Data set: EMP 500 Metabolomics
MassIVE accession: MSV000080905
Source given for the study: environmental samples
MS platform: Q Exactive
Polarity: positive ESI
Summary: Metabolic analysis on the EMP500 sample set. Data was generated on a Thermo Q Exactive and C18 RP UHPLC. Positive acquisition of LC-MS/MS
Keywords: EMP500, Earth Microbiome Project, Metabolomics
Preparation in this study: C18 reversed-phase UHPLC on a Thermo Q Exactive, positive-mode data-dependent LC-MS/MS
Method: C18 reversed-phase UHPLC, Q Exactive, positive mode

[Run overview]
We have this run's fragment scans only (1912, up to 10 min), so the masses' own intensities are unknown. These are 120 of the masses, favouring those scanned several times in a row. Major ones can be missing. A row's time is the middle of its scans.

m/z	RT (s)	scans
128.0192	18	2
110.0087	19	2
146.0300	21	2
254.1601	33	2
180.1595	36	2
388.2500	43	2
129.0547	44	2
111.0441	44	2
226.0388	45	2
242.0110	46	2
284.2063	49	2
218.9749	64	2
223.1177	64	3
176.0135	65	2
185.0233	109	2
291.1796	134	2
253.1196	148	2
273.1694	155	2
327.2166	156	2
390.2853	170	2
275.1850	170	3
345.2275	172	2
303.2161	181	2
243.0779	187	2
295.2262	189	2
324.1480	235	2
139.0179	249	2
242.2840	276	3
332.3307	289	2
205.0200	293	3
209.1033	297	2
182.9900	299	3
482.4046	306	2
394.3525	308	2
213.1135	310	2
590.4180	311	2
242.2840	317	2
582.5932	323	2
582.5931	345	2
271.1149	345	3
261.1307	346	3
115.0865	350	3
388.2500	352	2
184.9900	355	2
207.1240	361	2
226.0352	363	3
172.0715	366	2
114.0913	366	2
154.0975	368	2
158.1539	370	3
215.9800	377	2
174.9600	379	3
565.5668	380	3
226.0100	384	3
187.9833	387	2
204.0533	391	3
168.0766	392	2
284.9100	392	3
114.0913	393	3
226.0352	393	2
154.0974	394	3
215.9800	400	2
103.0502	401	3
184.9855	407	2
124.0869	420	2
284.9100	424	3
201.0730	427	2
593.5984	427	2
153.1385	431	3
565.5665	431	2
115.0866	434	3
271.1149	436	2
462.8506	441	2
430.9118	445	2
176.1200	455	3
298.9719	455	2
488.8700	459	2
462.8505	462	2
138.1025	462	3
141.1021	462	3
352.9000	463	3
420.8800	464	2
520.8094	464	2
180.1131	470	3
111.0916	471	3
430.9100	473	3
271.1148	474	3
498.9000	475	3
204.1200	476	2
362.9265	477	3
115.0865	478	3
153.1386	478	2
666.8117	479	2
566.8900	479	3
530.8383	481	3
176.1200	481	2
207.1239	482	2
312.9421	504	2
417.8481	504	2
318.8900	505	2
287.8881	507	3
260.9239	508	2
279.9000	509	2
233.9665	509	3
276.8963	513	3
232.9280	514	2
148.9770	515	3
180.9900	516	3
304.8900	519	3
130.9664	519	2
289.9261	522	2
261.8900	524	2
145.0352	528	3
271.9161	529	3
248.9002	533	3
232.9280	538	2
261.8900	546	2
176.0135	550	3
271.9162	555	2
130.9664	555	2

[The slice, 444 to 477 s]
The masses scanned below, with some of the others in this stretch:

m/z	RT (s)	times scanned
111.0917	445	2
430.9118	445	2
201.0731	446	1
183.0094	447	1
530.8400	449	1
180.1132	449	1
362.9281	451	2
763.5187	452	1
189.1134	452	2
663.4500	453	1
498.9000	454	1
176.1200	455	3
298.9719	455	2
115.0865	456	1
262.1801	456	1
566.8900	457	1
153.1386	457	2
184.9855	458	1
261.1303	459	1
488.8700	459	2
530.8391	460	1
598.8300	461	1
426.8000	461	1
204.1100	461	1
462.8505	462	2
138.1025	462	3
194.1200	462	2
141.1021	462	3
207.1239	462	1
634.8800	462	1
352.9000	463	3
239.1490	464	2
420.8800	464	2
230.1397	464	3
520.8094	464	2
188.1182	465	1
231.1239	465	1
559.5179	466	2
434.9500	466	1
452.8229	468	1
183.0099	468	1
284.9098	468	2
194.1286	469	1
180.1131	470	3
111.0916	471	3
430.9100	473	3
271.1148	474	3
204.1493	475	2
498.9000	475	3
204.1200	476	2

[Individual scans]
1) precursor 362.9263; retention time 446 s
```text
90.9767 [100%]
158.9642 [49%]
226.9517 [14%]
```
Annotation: Likely salt cluster ion. Confidence 0.94.

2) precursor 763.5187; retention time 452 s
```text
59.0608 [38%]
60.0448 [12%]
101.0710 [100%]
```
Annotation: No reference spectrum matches. Formula: undetermined. By mass alone: 101.0710 C4H9N2O+, 60.0448 C2H6NO+, 59.0608 C2H7N2+.

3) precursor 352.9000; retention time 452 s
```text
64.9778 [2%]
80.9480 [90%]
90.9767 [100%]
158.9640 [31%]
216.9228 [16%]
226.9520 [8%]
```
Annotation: Likely inorganic or metal-containing ion. Confidence 0.80.

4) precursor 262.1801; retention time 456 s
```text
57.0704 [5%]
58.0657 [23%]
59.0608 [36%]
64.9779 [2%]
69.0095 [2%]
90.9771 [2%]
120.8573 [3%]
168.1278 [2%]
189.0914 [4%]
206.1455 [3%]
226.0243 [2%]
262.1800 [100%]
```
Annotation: The ion is C16H24NO2+. This scan alone may not settle the call.

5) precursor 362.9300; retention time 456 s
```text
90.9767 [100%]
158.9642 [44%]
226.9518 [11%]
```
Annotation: Likely salt cluster ion. Confidence 0.97.

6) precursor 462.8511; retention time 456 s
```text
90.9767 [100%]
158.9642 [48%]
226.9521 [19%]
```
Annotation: Likely salt cluster ion: C4H8O10Cl2Na6K+. Confidence 0.87.

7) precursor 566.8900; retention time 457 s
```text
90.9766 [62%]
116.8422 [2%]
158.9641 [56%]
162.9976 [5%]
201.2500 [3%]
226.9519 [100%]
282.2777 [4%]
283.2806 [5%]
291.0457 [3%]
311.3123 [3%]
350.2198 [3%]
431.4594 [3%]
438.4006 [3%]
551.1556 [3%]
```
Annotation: Likely salt cluster ion. Confidence 0.80.

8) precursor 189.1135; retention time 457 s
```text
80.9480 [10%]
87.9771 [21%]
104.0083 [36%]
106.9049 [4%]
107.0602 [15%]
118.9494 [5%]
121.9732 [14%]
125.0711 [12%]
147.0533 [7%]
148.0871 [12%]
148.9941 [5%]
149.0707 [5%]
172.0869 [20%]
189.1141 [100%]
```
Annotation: Best ion formula, uncertain: C10H13N4+.

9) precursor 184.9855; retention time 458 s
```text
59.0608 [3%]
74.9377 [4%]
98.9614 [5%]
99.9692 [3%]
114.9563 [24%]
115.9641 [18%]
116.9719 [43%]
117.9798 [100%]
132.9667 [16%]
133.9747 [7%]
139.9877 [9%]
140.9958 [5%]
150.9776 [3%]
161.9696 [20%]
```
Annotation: Likely inorganic or metal-containing ion. Confidence 0.80.

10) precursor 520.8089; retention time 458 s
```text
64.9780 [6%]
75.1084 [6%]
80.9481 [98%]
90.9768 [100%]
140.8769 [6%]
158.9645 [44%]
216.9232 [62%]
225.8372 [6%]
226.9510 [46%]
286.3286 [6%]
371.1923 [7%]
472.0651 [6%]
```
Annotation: Likely inorganic or metal-containing ion. Confidence 0.80.

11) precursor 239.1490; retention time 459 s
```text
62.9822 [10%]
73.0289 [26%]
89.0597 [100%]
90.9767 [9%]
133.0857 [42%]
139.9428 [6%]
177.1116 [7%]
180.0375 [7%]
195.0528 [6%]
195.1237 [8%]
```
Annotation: [M+H]+ of C10H22O6, probably pentaethylene glycol, OCCOCCOCCOCCOCCO. Confidence 0.86. Likely class: Organooxygen compounds.
Annotated peaks: 73.0289 = C3H5O2+; 89.0597 = C4H9O2+ from *CCOCCO; 133.0857 = C6H13O3+ from *CCOCCOCCO; 177.1116 = C8H17O4+ from *CCOCCOCCOCCO; 195.1237 = C8H19O5+ (loss of C2H4O)
Structure candidates for C10H22O6 [M+H]+, most likely first: pentaethylene glycol, OCCOCCOCCOCCOCCO 86%; other 14%

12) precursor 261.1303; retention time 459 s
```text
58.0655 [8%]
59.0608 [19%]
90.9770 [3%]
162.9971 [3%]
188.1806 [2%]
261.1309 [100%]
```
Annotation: The ion is C10H22NaO6+. This ion alone may not settle the call.

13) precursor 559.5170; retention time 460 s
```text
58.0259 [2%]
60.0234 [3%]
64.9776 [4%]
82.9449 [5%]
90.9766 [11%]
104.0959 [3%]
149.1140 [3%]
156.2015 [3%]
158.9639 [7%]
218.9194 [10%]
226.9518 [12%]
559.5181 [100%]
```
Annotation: Likely inorganic or metal-containing ion. Confidence 0.80.

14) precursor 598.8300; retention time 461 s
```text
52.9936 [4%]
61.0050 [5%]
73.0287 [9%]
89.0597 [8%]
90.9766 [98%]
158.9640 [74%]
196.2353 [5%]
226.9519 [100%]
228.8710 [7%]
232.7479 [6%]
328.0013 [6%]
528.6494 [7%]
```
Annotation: Likely inorganic or metal-containing ion. Confidence 0.80.

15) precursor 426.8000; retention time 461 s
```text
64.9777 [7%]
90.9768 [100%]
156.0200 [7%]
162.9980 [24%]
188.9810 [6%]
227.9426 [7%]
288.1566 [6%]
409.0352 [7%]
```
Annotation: Likely inorganic or metal-containing ion. This scan alone may not settle the call. Confidence 0.78.

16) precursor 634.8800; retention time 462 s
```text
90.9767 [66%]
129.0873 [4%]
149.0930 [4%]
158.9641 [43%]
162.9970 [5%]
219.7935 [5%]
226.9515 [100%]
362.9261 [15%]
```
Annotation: Likely salt cluster ion. Confidence 0.80.

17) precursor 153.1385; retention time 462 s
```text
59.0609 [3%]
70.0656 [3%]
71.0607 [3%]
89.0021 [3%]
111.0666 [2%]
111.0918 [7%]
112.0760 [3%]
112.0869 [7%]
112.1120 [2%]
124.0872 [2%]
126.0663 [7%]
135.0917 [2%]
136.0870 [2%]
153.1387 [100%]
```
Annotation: Best ion formula, uncertain: C9H17N2+.

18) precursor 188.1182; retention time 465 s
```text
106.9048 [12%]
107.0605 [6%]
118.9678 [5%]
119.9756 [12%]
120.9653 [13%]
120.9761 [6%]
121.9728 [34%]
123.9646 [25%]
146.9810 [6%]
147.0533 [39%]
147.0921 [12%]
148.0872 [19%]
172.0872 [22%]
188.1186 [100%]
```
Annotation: Best ion formula, uncertain: C11H14N3+. This ion alone may not settle the call.

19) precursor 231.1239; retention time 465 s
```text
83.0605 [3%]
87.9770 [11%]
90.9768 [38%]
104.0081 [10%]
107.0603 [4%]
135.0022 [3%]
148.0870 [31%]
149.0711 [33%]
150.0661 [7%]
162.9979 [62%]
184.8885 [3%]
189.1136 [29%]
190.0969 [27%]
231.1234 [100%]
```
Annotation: The ion is C12H15N4O+. This scan alone may not settle the call. Confidence 0.97.
Annotated peaks: 83.0605 = C4H7N2+ (loss of C8H8N2O); 107.0603 = C6H7N2+ (loss of C6H8N2O); 148.0870 = C8H10N3+ (loss of C4H5NO); 149.0711 = C8H9N2O+ (loss of C4H6N2); 150.0661 = C7H8N3O+ (loss of C5H7N); 189.1136 = C10H13N4+ (loss of C2H2O); 190.0969 = C10H12N3O+ (loss of C2H3N); 231.1234 = C12H15N4O+ precursor

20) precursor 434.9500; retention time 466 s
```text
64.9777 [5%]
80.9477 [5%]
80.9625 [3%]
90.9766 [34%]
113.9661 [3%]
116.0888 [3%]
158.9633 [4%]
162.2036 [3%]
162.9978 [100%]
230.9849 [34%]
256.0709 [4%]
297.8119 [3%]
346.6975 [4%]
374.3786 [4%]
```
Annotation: Likely inorganic or metal-containing ion. Confidence 0.80.

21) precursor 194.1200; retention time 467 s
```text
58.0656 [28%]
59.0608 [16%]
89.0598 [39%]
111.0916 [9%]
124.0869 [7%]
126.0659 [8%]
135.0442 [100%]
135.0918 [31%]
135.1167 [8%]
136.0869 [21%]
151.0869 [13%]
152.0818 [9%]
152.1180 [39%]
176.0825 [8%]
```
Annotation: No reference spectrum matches. Formula: undetermined. By mass alone: 89.0598 C4H9O2+, 58.0656 C3H8N+.

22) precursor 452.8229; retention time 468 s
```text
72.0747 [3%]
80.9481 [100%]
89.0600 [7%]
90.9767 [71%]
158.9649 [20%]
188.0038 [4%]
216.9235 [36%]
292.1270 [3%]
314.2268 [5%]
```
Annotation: Likely inorganic or metal-containing ion. Confidence 0.80.

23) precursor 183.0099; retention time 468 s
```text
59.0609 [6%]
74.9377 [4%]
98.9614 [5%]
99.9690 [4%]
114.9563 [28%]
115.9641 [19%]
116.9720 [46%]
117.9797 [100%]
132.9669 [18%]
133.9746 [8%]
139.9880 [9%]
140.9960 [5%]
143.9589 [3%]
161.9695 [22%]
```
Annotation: Likely inorganic or metal-containing ion. Confidence 0.80.

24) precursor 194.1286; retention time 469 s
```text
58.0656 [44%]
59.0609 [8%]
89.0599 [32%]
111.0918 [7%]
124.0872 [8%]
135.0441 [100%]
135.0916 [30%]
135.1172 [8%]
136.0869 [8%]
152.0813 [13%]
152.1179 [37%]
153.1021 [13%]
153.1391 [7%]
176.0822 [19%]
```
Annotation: Best ion formula, uncertain: C10H16N3O+. This scan alone may not settle the call.

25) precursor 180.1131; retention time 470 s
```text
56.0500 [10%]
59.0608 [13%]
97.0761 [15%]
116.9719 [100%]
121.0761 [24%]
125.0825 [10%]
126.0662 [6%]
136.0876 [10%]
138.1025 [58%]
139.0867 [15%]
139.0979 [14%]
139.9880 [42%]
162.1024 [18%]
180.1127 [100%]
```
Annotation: C9H14N3O+; most likely C9H13N3O as [M+H]+. No structure assigned.

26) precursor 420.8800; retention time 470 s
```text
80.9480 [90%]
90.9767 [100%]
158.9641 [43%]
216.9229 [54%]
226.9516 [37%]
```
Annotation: Likely inorganic or metal-containing ion. Confidence 0.80.

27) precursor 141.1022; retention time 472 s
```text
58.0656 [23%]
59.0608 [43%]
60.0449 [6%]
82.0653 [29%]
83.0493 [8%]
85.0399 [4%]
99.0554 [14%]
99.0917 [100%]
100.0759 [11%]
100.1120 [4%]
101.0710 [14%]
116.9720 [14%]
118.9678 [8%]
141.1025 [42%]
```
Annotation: C7H13N2O+; most likely C7H12N2O as [M+H]+. No structure assigned. Confidence 0.83.
Annotated peaks: 58.0656 = C3H8N+ (loss of C4H5NO); 59.0608 = C2H7N2+ (loss of C5H6O); 60.0449 = C2H6NO+ (loss of C5H7N); 82.0653 = C5H8N+ (loss of C2H5NO); 83.0493 = C5H7O+ (loss of C2H6N2); 85.0399 = C3H5N2O+ (loss of C4H8); 99.0554 = C4H7N2O+ (loss of C3H6); 99.0917 = C5H11N2+ (loss of C2H2O); 100.0759 = C5H10NO+ (loss of C2H3N); 101.0710 = C4H9N2O+ (loss of C3H4); 141.1025 = C7H13N2O+ precursor

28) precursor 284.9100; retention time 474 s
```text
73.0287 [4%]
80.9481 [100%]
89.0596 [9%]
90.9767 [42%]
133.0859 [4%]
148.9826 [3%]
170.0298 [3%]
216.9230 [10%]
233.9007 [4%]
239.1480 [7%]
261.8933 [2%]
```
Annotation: Likely inorganic or metal-containing ion. Confidence 0.80.

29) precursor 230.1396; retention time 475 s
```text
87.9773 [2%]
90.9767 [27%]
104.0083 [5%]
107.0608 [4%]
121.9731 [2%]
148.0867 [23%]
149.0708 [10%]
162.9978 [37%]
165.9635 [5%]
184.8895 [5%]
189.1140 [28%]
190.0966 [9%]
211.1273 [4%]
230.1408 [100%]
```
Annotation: The ion is C12H16N5+. This scan alone may not settle the call.

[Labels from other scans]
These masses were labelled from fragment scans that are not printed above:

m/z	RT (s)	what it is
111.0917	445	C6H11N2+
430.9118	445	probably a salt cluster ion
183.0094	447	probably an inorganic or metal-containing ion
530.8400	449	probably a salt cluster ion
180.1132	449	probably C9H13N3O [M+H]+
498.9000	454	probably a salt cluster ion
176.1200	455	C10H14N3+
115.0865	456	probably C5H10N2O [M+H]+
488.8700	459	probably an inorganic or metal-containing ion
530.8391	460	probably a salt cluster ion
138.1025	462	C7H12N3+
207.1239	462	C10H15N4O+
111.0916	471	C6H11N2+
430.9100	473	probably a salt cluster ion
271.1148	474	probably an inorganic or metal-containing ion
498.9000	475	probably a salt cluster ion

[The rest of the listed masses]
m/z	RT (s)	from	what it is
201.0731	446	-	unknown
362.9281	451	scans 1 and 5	probably a salt cluster ion
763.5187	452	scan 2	unknown
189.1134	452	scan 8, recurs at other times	tentatively C10H13N4+ (perhaps background, or a peak's tail)
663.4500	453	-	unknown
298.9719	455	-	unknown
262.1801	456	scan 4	probably C16H24NO2+
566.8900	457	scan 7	probably a salt cluster ion
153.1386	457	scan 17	tentatively C9H17N2+
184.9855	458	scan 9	probably an inorganic or metal-containing ion
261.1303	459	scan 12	probably C10H22NaO6+
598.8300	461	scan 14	probably an inorganic or metal-containing ion
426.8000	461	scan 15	probably an inorganic or metal-containing ion
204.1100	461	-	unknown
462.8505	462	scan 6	probably a salt cluster ion
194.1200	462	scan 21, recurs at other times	unknown (perhaps background, or a peak's tail)
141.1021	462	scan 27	probably C7H12N2O [M+H]+
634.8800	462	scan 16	probably a salt cluster ion
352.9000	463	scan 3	probably an inorganic or metal-containing ion
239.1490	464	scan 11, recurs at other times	likely pentaethylene glycol, C10H22O6 [M+H]+, usually a lab contaminant (perhaps background, or a peak's tail)
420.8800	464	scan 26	probably an inorganic or metal-containing ion
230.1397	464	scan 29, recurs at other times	probably C12H16N5+ (perhaps background, or a peak's tail)
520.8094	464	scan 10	probably an inorganic or metal-containing ion
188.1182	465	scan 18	tentatively C11H14N3+
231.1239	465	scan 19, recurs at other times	probably C12H15N4O+ (perhaps background, or a peak's tail)
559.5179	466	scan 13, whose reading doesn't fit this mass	unknown
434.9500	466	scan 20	probably an inorganic or metal-containing ion
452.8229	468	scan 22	probably an inorganic or metal-containing ion
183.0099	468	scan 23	probably an inorganic or metal-containing ion
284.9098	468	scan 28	probably an inorganic or metal-containing ion
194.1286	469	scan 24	tentatively C10H16N3O+
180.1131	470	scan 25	probably C9H13N3O [M+H]+
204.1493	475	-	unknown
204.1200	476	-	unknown